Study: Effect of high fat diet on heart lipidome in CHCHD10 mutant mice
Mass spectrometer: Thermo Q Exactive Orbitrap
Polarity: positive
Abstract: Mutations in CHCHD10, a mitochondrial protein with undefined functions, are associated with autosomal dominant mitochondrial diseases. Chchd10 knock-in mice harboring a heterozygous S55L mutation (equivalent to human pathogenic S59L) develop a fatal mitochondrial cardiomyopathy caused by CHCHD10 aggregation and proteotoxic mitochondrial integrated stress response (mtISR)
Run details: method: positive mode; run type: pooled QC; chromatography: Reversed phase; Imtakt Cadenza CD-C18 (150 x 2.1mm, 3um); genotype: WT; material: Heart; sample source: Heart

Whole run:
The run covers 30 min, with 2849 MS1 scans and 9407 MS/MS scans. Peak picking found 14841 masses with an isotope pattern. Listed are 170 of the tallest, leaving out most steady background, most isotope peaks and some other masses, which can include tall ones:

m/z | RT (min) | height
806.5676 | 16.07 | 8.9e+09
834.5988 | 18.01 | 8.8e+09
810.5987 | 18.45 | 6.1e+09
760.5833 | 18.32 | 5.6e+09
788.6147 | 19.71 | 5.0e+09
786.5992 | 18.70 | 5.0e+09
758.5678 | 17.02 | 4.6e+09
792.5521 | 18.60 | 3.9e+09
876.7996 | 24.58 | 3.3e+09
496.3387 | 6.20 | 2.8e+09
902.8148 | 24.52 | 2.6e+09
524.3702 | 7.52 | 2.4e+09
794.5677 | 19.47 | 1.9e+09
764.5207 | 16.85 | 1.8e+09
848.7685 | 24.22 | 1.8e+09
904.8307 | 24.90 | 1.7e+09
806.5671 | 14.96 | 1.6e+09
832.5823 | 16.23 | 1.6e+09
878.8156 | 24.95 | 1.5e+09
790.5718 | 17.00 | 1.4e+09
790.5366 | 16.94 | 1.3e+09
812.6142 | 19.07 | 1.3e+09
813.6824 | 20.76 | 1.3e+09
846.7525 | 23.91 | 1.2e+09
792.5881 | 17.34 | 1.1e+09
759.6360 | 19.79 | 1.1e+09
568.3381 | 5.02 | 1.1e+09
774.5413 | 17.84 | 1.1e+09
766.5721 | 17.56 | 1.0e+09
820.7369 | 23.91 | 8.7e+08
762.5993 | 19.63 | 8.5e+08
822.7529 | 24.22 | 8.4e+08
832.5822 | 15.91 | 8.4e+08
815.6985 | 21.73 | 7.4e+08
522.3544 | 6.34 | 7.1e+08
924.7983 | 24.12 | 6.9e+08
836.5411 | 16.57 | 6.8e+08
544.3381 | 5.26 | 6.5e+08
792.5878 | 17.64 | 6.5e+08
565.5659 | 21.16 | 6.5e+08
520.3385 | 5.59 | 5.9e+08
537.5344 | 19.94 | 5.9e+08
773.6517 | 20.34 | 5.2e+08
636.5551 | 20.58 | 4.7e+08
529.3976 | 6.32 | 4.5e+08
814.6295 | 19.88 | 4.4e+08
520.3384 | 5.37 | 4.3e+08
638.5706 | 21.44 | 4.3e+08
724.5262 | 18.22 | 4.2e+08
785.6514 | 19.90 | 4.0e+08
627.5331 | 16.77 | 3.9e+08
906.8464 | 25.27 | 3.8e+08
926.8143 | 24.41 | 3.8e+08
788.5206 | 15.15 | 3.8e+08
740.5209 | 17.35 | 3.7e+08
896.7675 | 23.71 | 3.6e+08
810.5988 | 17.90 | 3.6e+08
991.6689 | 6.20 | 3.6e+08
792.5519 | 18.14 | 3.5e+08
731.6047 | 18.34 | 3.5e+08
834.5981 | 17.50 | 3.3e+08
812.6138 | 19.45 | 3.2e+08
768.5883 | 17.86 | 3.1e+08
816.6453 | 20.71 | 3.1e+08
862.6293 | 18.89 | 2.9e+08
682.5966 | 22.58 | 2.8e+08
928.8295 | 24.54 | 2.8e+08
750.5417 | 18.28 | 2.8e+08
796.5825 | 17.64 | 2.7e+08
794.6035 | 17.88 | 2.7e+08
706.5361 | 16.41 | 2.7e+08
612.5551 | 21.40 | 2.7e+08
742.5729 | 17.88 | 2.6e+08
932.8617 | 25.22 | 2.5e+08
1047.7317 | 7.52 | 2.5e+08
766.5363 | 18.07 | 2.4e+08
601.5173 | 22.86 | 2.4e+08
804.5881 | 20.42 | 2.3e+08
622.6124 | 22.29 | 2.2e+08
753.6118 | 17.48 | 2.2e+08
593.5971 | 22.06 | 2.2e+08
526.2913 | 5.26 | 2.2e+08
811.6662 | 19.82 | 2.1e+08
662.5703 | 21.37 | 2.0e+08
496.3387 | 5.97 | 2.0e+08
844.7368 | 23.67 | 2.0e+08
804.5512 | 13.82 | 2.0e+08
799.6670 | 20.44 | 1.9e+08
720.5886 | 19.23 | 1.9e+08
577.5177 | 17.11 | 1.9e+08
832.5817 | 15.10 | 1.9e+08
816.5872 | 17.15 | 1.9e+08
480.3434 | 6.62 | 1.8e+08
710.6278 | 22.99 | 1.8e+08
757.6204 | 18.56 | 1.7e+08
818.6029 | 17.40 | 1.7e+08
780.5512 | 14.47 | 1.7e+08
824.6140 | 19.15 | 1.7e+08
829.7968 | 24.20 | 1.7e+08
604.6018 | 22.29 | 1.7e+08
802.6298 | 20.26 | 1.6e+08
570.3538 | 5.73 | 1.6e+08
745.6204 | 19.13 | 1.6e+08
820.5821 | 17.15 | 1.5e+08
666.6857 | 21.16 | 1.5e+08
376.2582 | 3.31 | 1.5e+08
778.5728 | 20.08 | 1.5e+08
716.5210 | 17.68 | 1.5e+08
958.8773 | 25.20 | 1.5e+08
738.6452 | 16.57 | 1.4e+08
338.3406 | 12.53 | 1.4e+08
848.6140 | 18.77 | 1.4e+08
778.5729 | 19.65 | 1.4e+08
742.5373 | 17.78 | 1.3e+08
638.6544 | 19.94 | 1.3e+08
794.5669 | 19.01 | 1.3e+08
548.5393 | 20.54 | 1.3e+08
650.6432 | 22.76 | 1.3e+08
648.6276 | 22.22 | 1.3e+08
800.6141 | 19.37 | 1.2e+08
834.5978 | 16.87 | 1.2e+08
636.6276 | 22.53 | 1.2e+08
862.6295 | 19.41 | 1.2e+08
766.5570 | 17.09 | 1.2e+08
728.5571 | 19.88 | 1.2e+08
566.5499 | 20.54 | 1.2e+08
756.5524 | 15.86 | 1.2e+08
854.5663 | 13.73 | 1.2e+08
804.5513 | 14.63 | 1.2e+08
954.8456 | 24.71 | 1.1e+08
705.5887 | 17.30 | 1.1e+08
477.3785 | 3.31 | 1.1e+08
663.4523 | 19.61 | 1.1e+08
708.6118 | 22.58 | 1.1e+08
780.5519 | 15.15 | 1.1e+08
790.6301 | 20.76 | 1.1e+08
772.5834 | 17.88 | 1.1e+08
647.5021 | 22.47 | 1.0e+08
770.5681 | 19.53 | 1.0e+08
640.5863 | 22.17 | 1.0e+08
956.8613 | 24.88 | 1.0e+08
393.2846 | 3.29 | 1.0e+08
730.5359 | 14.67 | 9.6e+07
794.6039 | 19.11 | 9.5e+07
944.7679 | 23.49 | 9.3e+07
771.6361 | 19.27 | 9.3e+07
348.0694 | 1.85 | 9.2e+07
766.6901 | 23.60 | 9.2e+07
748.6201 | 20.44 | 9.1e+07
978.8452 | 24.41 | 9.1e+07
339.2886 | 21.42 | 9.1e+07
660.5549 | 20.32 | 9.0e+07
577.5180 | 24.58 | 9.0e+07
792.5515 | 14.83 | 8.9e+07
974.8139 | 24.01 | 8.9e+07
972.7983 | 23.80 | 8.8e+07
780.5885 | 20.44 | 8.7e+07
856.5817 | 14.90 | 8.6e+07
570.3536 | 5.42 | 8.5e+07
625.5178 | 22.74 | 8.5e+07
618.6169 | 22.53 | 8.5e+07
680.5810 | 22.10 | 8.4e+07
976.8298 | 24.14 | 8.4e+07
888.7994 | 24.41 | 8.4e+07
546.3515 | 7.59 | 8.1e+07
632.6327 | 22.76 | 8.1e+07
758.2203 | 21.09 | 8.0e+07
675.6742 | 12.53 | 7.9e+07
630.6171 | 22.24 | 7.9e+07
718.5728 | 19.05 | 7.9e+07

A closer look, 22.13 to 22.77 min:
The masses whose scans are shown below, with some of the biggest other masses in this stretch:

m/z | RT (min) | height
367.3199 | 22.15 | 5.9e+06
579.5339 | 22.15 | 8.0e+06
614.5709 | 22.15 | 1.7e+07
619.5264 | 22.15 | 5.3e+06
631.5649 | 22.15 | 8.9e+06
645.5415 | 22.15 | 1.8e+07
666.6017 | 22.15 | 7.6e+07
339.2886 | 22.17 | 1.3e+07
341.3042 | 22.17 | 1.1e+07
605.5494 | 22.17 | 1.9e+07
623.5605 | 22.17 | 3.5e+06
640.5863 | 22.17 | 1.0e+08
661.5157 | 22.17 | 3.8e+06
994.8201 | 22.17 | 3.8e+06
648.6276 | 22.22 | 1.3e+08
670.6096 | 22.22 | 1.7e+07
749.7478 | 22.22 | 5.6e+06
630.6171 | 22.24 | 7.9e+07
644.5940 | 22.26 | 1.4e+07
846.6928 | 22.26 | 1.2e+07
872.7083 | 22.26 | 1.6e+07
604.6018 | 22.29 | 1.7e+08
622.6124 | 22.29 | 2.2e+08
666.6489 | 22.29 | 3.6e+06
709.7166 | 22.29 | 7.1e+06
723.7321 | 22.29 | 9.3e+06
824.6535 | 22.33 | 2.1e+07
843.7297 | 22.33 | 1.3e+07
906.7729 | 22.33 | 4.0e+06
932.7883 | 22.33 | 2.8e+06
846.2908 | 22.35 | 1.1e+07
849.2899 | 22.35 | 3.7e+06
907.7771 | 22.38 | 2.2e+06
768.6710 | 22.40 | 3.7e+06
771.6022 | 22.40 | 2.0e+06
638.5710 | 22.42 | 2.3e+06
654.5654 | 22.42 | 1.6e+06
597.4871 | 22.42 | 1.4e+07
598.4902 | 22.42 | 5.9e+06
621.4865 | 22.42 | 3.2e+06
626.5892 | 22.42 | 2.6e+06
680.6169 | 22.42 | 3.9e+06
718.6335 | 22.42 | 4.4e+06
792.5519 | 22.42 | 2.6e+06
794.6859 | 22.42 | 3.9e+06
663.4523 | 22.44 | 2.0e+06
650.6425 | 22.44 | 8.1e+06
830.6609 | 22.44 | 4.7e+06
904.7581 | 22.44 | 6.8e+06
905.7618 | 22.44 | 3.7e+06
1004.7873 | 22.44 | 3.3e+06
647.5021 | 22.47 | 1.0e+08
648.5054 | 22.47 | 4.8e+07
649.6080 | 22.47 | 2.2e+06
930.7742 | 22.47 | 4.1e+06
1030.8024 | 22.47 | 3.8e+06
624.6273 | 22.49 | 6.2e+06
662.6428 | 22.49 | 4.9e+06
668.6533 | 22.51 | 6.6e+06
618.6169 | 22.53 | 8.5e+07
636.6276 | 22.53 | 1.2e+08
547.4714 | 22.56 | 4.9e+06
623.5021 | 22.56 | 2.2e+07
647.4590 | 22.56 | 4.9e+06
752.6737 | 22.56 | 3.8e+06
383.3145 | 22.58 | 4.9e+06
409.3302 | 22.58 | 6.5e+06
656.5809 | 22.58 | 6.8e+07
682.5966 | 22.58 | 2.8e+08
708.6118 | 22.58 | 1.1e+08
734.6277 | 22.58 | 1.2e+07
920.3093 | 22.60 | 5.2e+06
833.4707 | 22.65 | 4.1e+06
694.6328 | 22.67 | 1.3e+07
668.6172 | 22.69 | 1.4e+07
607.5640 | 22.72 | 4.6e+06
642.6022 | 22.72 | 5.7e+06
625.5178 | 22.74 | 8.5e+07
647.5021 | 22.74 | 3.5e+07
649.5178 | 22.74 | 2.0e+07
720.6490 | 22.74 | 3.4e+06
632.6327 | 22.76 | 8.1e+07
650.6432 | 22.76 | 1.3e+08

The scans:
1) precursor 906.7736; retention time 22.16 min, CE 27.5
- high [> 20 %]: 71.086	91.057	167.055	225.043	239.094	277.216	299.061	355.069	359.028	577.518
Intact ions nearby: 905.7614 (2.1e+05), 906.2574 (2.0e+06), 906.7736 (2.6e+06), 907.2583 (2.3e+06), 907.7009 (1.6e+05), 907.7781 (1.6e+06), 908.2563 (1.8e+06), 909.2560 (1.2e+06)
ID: Small ions: 71.086 C5H11+. No confident formula. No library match. The spectrum may be mixed.

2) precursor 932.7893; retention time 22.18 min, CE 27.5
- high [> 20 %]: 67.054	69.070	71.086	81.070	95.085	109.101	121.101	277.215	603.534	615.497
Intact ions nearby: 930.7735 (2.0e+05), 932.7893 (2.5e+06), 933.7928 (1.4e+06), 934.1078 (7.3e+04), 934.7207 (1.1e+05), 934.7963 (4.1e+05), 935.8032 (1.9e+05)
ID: Best ion formula, uncertain: C57H106NO8+.
Peak assignments: m/z 67.054 C5H7+ | m/z 69.070 C5H9+ | m/z 71.086 C5H11+ | m/z 81.070 C6H9+ | m/z 95.085 C7H11+ | m/z 109.101 C8H13+ | m/z 121.101 C9H13+ | m/z 277.215 C18H29O2+ | m/z 603.534 C39H71O4+ | m/z 615.497 C39H67O5+

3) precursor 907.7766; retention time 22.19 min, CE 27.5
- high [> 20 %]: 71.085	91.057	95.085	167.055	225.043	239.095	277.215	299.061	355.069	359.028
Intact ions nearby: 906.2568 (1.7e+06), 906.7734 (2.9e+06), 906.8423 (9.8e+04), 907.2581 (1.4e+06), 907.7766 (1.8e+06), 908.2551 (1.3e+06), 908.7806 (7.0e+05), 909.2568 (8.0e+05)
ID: Small ions: 95.085 C7H11+, 71.085 C5H11+. No confident formula. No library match. The spectrum may be mixed.

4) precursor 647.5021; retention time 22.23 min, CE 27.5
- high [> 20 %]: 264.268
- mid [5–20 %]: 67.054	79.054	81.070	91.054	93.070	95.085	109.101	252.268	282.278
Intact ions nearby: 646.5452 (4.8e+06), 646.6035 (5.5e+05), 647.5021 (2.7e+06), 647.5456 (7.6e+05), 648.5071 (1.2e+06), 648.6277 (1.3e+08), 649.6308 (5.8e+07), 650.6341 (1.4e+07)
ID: Best ion formula, uncertain: C43H67O4+. A better scan would help confirm this. Much of the strong signal is not assigned to this ion.

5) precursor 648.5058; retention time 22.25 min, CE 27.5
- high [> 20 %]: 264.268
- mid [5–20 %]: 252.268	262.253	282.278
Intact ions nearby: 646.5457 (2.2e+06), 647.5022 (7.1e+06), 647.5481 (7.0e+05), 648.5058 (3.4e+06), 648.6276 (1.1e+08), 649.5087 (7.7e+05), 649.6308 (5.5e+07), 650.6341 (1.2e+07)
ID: Best ion formula, uncertain: C43H67O4+. The selected precursor is its M+1 isotope peak. The spectrum may be mixed.

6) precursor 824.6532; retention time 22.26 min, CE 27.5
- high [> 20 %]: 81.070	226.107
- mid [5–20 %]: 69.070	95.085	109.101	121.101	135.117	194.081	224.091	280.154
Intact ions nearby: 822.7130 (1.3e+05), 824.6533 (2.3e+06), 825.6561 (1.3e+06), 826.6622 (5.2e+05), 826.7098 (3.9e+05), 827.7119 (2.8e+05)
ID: Small ions: 135.117 C10H15+, 121.101 C9H13+, 109.101 C8H13+, 95.085 C7H11+, 81.070 C6H9+, 69.070 C5H9+. No confident formula. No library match.

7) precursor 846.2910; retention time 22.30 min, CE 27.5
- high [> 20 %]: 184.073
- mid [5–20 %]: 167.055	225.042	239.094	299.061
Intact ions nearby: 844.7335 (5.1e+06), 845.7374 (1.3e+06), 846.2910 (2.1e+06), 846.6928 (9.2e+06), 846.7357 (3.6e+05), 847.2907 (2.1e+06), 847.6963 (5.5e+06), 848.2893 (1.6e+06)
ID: Reads as siloxane background ion. A better scan would help confirm this. The spectrum may be mixed.

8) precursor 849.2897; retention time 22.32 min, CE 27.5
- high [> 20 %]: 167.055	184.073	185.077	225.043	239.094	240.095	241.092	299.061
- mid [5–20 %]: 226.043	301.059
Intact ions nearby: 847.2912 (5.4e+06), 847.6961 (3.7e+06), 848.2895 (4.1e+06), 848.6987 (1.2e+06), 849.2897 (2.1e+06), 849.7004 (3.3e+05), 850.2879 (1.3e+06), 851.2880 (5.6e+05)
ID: Reads as siloxane background ion.

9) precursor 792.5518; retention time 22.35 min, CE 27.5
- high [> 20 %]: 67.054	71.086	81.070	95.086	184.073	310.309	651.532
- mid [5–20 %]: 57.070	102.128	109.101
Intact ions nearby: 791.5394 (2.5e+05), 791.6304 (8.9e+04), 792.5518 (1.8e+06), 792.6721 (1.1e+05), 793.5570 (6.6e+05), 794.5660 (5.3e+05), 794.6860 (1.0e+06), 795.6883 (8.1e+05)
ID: Best ion formula, uncertain: C45H79NO8P+. Class: Glycerophospholipids.
Peak assignments: m/z 57.070 C4H9+ | m/z 67.054 C5H7+ | m/z 71.086 C5H11+ | m/z 81.070 C6H9+ | m/z 95.086 C7H11+ | m/z 102.128 C6H16N+ | m/z 109.101 C8H13+ | m/z 310.309 C20H40NO+

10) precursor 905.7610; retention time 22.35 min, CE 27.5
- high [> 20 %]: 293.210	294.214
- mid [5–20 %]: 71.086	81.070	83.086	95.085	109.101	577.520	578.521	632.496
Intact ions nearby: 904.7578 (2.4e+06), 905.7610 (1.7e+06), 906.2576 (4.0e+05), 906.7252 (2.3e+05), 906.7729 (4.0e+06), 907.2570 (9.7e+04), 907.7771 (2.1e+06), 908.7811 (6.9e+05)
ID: Best ion formula, uncertain: C55H102NO8+.

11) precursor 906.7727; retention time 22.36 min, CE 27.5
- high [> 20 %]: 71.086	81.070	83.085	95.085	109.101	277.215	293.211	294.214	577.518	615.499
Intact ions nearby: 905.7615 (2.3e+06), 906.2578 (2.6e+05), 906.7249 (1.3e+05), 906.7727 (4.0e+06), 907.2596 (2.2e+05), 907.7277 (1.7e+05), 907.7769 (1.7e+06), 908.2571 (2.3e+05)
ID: Small ions: 109.101 C8H13+, 95.085 C7H11+, 83.085 C6H11+, 81.070 C6H9+, 71.086 C5H11+. No confident formula. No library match.

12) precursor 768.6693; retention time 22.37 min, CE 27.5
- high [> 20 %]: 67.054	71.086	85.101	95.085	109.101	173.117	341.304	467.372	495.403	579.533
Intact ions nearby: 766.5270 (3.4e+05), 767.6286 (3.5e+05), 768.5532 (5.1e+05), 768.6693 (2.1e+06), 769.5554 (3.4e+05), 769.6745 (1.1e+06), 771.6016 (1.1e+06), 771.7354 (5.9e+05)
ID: Best ion formula, uncertain: C46H90NO7+.
Peak assignments: m/z 67.054 C5H7+ | m/z 71.086 C5H11+ | m/z 85.101 C6H13+ | m/z 95.085 C7H11+ | m/z 109.101 C8H13+ | m/z 173.117 C9H17O3+ | m/z 341.304 C21H41O3+ | m/z 467.372 C28H51O5+ | m/z 495.403 C30H55O5+ | m/z 579.533 C37H71O4+

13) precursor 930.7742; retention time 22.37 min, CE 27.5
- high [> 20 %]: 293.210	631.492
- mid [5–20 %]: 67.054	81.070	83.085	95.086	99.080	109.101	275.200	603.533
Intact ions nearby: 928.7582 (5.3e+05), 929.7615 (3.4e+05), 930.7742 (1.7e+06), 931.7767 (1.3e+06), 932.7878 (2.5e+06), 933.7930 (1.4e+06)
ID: Best ion formula, uncertain: C57H104NO8+.
Peak assignments: m/z 67.054 C5H7+ | m/z 81.070 C6H9+ | m/z 83.085 C6H11+ | m/z 95.086 C7H11+ | m/z 99.080 C6H11O+ | m/z 109.101 C8H13+ | m/z 275.200 C18H27O2+ | m/z 293.210 C18H29O3+ | m/z 603.533 C39H71O4+ | m/z 631.492 C39H67O6+

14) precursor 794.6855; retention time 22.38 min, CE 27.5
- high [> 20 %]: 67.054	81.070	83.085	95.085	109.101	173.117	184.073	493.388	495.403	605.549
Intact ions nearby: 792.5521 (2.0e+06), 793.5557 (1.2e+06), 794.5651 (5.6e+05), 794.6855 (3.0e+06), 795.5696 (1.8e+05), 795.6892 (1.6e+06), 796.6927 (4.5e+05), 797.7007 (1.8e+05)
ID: Best ion formula, uncertain: C48H92NO7+.
Peak assignments: m/z 67.054 C5H7+ | m/z 81.070 C6H9+ | m/z 83.085 C6H11+ | m/z 95.085 C7H11+ | m/z 109.101 C8H13+ | m/z 173.117 C9H17O3+ | m/z 493.388 C30H53O5+ | m/z 495.403 C30H55O5+ | m/z 605.549 C39H73O4+

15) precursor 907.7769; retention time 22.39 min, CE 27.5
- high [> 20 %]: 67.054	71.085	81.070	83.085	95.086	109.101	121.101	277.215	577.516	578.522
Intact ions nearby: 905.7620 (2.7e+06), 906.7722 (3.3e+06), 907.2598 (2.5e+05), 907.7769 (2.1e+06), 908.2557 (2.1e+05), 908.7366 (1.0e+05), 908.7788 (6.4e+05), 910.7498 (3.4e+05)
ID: Small ions: 121.101 C9H13+, 109.101 C8H13+, 95.086 C7H11+, 83.085 C6H11+, 81.070 C6H9+, 71.085 C5H11+, 67.054 C5H7+. No confident formula. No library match.

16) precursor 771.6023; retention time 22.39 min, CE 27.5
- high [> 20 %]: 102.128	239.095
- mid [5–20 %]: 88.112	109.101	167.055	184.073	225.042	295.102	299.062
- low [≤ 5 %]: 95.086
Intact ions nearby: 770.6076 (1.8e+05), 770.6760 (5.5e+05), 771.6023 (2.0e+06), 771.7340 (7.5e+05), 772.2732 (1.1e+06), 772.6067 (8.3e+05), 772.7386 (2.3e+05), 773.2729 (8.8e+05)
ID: Small ions: 109.101 C8H13+, 102.128 C6H16N+, 88.112 C5H14N+. No confident formula. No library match.

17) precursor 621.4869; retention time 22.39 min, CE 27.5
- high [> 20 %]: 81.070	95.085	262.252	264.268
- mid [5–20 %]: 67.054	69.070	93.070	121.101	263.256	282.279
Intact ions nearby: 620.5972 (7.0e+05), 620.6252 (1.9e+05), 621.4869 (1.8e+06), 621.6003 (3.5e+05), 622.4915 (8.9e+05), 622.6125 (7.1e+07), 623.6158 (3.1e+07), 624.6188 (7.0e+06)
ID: Small ions: 121.101 C9H13+, 95.085 C7H11+, 93.070 C7H9+, 81.070 C6H9+, 69.070 C5H9+, 67.054 C5H7+. No confident formula. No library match.

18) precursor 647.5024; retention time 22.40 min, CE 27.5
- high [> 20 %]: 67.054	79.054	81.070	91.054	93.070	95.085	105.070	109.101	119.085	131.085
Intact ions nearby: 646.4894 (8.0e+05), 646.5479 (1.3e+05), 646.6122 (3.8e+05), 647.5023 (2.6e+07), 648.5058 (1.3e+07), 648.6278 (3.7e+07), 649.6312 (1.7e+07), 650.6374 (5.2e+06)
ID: Likely formula C43H68O5 ([M+H-H2O]+, ion C43H67O4+).
Peak assignments: m/z 67.054 C5H7+ | m/z 79.054 C6H7+ | m/z 81.070 C6H9+ | m/z 91.054 C7H7+ | m/z 93.070 C7H9+ | m/z 95.085 C7H11+ | m/z 105.070 C8H9+ | m/z 109.101 C8H13+ | m/z 119.085 C9H11+ | m/z 131.085 C10H11+

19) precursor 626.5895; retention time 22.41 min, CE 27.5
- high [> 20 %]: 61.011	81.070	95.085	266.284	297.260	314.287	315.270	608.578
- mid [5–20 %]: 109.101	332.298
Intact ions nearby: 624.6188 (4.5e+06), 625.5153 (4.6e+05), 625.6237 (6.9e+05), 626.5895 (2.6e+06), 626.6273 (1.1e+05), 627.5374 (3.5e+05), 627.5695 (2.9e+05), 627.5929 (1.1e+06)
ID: Best ion formula, uncertain: C39H80NO2S+.
Peak assignments: m/z 61.011 C2H5S+ | m/z 81.070 C6H9+ | m/z 95.085 C7H11+ | m/z 109.101 C8H13+ | m/z 266.284 C18H36N+ | m/z 297.260 C19H37S+ | m/z 314.287 C19H40NS+ | m/z 315.270 C19H39OS+ | m/z 332.298 C19H42NOS+ | m/z 608.578 C39H78NOS+ loss of H2O
Chance of each structure for C39H79NO2S [M+H]+: CCCCCCCCCCCCCCCCCCCC(=O)NC(CSC)C(O)CCCCCCCCCCCCCCC (in silico) (0.12) | something else (0.88)

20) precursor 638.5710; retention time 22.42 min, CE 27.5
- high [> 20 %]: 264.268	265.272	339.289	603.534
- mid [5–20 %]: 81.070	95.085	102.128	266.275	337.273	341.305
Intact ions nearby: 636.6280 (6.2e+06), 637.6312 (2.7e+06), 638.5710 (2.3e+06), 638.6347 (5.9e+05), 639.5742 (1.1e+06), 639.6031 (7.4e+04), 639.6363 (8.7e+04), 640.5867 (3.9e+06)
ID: Best ion formula, uncertain: C39H76NO5+.
Peak assignments: m/z 81.070 C6H9+ | m/z 95.085 C7H11+ | m/z 264.268 C18H34N+ | m/z 337.273 C21H37O3+ | m/z 339.289 C21H39O3+ | m/z 341.305 C21H41O3+ | m/z 603.534 C39H71O4+ loss of H2O + NH3

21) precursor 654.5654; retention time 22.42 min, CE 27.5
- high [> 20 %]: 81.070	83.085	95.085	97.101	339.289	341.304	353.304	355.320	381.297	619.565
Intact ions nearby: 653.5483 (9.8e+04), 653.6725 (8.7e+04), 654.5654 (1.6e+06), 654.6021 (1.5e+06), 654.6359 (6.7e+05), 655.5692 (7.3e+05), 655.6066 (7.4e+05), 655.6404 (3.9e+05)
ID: Best ion formula, uncertain: C39H76NO6+. The spectrum may be mixed.
Peak assignments: m/z 81.070 C6H9+ | m/z 83.085 C6H11+ | m/z 95.085 C7H11+ | m/z 97.101 C7H13+ | m/z 339.289 C21H39O3+ | m/z 341.304 C21H41O3+ | m/z 353.304 C22H41O3+ | m/z 355.320 C22H43O3+

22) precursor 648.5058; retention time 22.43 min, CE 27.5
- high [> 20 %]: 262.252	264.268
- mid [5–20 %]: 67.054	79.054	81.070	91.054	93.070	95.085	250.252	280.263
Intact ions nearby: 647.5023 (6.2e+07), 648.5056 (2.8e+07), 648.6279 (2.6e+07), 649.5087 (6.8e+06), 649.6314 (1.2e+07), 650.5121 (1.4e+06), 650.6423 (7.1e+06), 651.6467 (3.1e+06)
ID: Best ion formula, uncertain: C43H67O4+. The selected precursor is its M+1 isotope peak.

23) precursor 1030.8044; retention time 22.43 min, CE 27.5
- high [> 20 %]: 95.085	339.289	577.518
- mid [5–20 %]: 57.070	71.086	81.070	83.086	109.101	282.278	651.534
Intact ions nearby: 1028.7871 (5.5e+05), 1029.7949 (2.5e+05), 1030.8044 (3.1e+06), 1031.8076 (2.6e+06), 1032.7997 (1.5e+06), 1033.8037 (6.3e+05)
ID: Small ions: 109.101 C8H13+, 95.085 C7H11+, 83.086 C6H11+, 81.070 C6H9+, 71.086 C5H11+, 57.070 C4H9+. No confident formula. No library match.

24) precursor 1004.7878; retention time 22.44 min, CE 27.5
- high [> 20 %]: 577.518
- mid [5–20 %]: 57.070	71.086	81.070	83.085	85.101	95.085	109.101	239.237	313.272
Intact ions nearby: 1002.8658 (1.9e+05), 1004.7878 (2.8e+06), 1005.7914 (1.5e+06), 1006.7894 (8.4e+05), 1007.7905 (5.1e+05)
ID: Small ions: 109.101 C8H13+, 95.085 C7H11+, 85.101 C6H13+, 83.085 C6H11+, 81.070 C6H9+, 71.086 C5H11+, 57.070 C4H9+. No confident formula. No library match.

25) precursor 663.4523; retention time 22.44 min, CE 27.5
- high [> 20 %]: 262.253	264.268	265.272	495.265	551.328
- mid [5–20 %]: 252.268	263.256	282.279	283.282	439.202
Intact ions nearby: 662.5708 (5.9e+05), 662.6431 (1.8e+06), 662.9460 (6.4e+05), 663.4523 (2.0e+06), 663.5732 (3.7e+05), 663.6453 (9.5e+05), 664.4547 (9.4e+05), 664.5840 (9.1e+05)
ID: Best ion formula, uncertain: C42H64O4P+. A better scan would help confirm this. Much of the strong signal is not assigned to this ion. The spectrum may be mixed.

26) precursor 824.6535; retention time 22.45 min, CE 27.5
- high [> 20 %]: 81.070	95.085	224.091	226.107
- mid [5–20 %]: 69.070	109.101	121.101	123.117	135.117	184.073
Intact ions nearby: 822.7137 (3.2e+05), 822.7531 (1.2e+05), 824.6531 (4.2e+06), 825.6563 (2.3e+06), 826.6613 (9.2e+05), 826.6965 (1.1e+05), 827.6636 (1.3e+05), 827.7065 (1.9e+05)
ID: Small ions: 135.117 C10H15+, 123.117 C9H15+, 121.101 C9H13+, 109.101 C8H13+, 95.085 C7H11+, 81.070 C6H9+, 69.070 C5H9+. No confident formula. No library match.

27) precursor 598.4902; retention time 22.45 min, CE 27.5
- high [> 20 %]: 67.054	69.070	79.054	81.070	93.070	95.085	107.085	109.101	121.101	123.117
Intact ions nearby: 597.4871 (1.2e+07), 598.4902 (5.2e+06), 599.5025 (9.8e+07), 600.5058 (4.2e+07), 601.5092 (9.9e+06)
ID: Best ion formula, uncertain: C39H65O4+.

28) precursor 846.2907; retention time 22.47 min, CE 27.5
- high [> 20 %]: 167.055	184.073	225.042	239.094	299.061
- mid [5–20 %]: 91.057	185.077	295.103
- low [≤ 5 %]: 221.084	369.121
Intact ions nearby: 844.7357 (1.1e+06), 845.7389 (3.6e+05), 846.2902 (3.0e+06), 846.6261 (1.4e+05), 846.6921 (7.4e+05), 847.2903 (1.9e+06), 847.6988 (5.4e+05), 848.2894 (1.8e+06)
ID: Reads as siloxane background ion.

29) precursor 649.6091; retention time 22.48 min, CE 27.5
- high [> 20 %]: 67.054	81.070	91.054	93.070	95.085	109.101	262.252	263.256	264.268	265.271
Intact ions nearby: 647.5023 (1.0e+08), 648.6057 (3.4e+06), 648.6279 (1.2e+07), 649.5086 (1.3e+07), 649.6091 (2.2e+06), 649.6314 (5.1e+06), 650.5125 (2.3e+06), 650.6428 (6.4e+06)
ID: Small ions: 109.101 C8H13+, 95.085 C7H11+, 93.070 C7H9+, 91.054 C7H7+, 81.070 C6H9+, 67.054 C5H7+. Commonly read as 91.054 (benzyl or tropylium), though other structures fit. No confident formula. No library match. The spectrum may be mixed.

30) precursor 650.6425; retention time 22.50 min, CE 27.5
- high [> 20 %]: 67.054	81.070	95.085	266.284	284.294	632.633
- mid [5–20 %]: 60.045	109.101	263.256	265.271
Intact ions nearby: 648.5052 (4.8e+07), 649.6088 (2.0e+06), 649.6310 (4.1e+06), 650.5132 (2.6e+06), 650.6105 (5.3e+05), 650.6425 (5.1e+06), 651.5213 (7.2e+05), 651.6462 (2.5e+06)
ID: The ion is C42H84NO3+. Class: Sphingolipids.
Peak assignments: m/z 60.045 C2H6NO+ | m/z 67.054 C5H7+ | m/z 81.070 C6H9+ | m/z 95.085 C7H11+ | m/z 109.101 C8H13+ | m/z 266.284 C18H36N+ | m/z 284.294 C18H38NO+ | m/z 632.633 C42H82NO2+ loss of H2O

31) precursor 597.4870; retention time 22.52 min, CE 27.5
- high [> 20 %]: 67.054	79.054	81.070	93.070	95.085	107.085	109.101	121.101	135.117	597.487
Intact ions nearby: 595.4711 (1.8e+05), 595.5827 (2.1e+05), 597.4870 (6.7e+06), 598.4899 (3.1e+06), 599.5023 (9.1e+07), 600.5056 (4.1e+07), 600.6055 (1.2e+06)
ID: Best ion formula, uncertain: C39H65O4+.
Peak assignments: m/z 67.054 C5H7+ | m/z 79.054 C6H7+ | m/z 81.070 C6H9+ | m/z 93.070 C7H9+ | m/z 95.085 C7H11+ | m/z 107.085 C8H11+ | m/z 109.101 C8H13+ | m/z 121.101 C9H13+ | m/z 135.117 C10H15+ | m/z 597.487 precursor

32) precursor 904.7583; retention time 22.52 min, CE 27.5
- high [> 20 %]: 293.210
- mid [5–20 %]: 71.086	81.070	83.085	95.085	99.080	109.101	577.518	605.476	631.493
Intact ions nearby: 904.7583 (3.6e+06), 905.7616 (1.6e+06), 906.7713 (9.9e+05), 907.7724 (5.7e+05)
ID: Likely formula C55H98O8 ([M+NH4]+, ion C55H102NO8+).
Peak assignments: m/z 71.086 C5H11+ | m/z 81.070 C6H9+ | m/z 83.085 C6H11+ | m/z 95.085 C7H11+ | m/z 99.080 C6H11O+ | m/z 109.101 C8H13+ | m/z 293.210 C18H29O3+ | m/z 577.518 C37H69O4+ | m/z 605.476 C37H65O6+ | m/z 631.493 C39H67O6+

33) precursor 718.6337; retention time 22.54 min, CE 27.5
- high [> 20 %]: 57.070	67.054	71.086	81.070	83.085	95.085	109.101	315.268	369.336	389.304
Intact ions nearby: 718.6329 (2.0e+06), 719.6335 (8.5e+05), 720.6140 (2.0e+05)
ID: Level 3: DG 20:0_22:4 | C45H80O5 | [M+NH4]+.
Peak assignments: m/z 57.070 C4H9+ | m/z 67.054 C5H7+ | m/z 71.086 C5H11+ | m/z 81.070 C6H9+ | m/z 83.085 C6H11+ | m/z 95.085 C7H11+ | m/z 109.101 C8H13+ | m/z 315.268 C22H35O+ | m/z 369.336 C23H45O3+ | m/z 389.304 C25H41O3+

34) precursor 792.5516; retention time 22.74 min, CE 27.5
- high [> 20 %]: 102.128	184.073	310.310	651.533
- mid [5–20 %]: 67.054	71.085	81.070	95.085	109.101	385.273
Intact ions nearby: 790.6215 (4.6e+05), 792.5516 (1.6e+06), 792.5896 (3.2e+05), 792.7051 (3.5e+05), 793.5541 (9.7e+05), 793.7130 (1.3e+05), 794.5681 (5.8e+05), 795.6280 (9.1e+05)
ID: The ion is C45H79NO8P+.
Peak assignments: m/z 67.054 C5H7+ | m/z 71.085 C5H11+ | m/z 81.070 C6H9+ | m/z 95.085 C7H11+ | m/z 102.128 C6H16N+ | m/z 109.101 C8H13+ | m/z 310.310 C20H40NO+ | m/z 385.273 C25H37O3+ | m/z 651.533 C43H71O4+

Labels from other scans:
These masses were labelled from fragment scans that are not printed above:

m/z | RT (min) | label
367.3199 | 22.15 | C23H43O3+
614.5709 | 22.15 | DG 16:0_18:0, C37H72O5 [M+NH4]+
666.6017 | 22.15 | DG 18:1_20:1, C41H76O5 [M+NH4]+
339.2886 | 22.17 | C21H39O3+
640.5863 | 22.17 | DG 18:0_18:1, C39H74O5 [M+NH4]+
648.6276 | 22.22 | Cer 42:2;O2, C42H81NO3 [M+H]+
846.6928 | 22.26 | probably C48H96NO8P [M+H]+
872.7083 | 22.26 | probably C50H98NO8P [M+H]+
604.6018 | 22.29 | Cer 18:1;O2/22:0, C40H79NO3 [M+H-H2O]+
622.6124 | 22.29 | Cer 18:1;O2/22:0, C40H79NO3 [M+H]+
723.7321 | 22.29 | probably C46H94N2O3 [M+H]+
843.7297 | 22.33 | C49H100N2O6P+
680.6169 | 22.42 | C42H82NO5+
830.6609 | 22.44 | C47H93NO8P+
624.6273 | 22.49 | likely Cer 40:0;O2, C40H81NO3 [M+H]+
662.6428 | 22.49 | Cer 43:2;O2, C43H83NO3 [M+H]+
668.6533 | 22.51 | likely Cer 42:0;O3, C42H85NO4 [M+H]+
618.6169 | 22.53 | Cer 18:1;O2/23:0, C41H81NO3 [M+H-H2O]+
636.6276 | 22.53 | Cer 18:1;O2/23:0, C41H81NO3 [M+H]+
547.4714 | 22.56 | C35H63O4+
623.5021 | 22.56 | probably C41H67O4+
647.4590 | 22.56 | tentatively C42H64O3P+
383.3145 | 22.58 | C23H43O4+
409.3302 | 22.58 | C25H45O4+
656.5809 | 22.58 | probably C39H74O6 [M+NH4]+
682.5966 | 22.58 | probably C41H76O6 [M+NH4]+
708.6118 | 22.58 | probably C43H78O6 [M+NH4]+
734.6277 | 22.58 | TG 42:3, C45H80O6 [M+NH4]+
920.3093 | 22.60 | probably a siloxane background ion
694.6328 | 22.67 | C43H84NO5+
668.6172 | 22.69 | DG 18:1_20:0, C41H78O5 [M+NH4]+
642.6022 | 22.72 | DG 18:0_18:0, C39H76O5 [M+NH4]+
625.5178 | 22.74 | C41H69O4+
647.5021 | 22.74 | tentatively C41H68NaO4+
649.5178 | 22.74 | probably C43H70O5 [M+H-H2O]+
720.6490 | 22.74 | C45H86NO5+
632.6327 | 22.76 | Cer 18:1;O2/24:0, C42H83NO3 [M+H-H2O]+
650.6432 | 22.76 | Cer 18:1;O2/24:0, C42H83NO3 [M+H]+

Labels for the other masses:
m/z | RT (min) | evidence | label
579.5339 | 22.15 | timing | probably [M+H-H2O]+ of the molecule that gives 614.5709 (DG 16:0_18:0)
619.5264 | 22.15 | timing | probably [M+Na]+ of the molecule that gives 614.5709 (DG 16:0_18:0)
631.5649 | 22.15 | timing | probably [M+H-H2O]+ of the molecule that gives 666.6017 (DG 18:1_20:1)
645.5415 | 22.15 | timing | probably [M+Na]+ of the molecule that gives 640.5863 (DG 18:0_18:1)
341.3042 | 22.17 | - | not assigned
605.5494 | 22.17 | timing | probably [M+H-H2O]+ of the molecule that gives 640.5863 (DG 18:0_18:1)
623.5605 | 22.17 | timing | probably [M+H]+ of the molecule that gives 640.5863 (DG 18:0_18:1)
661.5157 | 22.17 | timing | probably [M+K]+ of the molecule that gives 640.5863 (DG 18:0_18:1)
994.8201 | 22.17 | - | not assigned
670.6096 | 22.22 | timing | probably [M+Na]+ of the molecule that gives 648.6276 (Cer 42:2;O2)
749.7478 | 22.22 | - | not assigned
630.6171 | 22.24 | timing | probably [M+H-H2O]+ of the molecule that gives 648.6276 (Cer 42:2;O2)
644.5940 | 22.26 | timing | probably [M+Na]+ of the molecule that gives 622.6124 (Cer 18:1;O2/22:0)
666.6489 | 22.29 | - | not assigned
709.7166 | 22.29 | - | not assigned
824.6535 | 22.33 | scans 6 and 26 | not assigned
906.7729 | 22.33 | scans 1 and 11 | not assigned
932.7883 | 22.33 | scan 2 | tentatively C57H106NO8+
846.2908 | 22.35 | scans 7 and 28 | probably a siloxane background ion
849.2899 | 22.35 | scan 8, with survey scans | probably an isotope peak of 846.2908
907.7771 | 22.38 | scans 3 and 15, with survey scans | probably an isotope peak of 906.7729
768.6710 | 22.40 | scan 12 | tentatively C46H90NO7+
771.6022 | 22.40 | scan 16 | not assigned
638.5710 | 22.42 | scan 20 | tentatively C39H76NO5+
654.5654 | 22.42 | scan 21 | tentatively C39H76NO6+ (the spectrum may be mixed)
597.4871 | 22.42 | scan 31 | tentatively C39H65O4+
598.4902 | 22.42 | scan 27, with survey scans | probably an isotope peak of 597.4871
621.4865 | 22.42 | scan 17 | not assigned
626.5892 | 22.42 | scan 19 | tentatively C39H80NO2S+
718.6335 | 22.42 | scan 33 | DG 20:0_22:4, C45H80O5 [M+NH4]+
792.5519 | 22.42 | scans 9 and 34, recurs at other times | tentatively C45H79NO8P+ (perhaps background, or a peak's tail)
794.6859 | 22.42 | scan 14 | tentatively C48H92NO7+
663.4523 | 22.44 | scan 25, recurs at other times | tentatively C42H64O4P+ (the spectrum may be mixed) (perhaps background, or a peak's tail)
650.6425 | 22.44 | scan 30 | C42H84NO3+
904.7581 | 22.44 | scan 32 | probably C55H98O8 [M+NH4]+
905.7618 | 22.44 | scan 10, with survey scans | probably an isotope peak of 904.7581
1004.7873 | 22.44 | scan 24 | not assigned
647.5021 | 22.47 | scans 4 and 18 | probably C43H68O5 [M+H-H2O]+
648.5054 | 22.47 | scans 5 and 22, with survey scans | probably an isotope peak of 647.5021
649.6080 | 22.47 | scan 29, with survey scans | probably an isotope peak of 648.6052
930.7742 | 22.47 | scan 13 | tentatively C57H104NO8+
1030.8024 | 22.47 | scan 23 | not assigned
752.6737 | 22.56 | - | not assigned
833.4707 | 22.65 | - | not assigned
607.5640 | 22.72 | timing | probably [M+H-H2O]+ of the molecule that gives 642.6022 (DG 18:0_18:0)

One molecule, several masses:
- At 22.15 min, 2 masses probably come from one molecule, DG 18:1_20:1 (C41H76O5): 666.6017 [M+NH4]+ and 631.5649 [M+H-H2O]+.
- At 22.15 min, 3 masses probably come from one molecule, DG 16:0_18:0 (C37H72O5): 614.5709 [M+NH4]+, 619.5264 [M+Na]+ and 579.5339 [M+H-H2O]+.
- At 22.17 min, 5 masses probably come from one molecule, DG 18:0_18:1 (C39H74O5): 640.5863 [M+NH4]+, 623.5605 [M+H]+, 645.5415 [M+Na]+, 661.5157 [M+K]+ and 605.5494 [M+H-H2O]+.
- At 22.22 min, 3 masses probably come from one molecule, Cer 42:2;O2 (C42H81NO3): 648.6276 [M+H]+, 670.6096 [M+Na]+ and 630.6171 [M+H-H2O]+.
- At 22.29 min, 2 masses probably come from one molecule, Cer 18:1;O2/22:0 (C40H79NO3): 622.6124 [M+H]+ and 644.5940 [M+Na]+.
- At 22.72 min, 2 masses probably come from one molecule, DG 18:0_18:0 (C39H76O5): 642.6022 [M+NH4]+ and 607.5640 [M+H-H2O]+.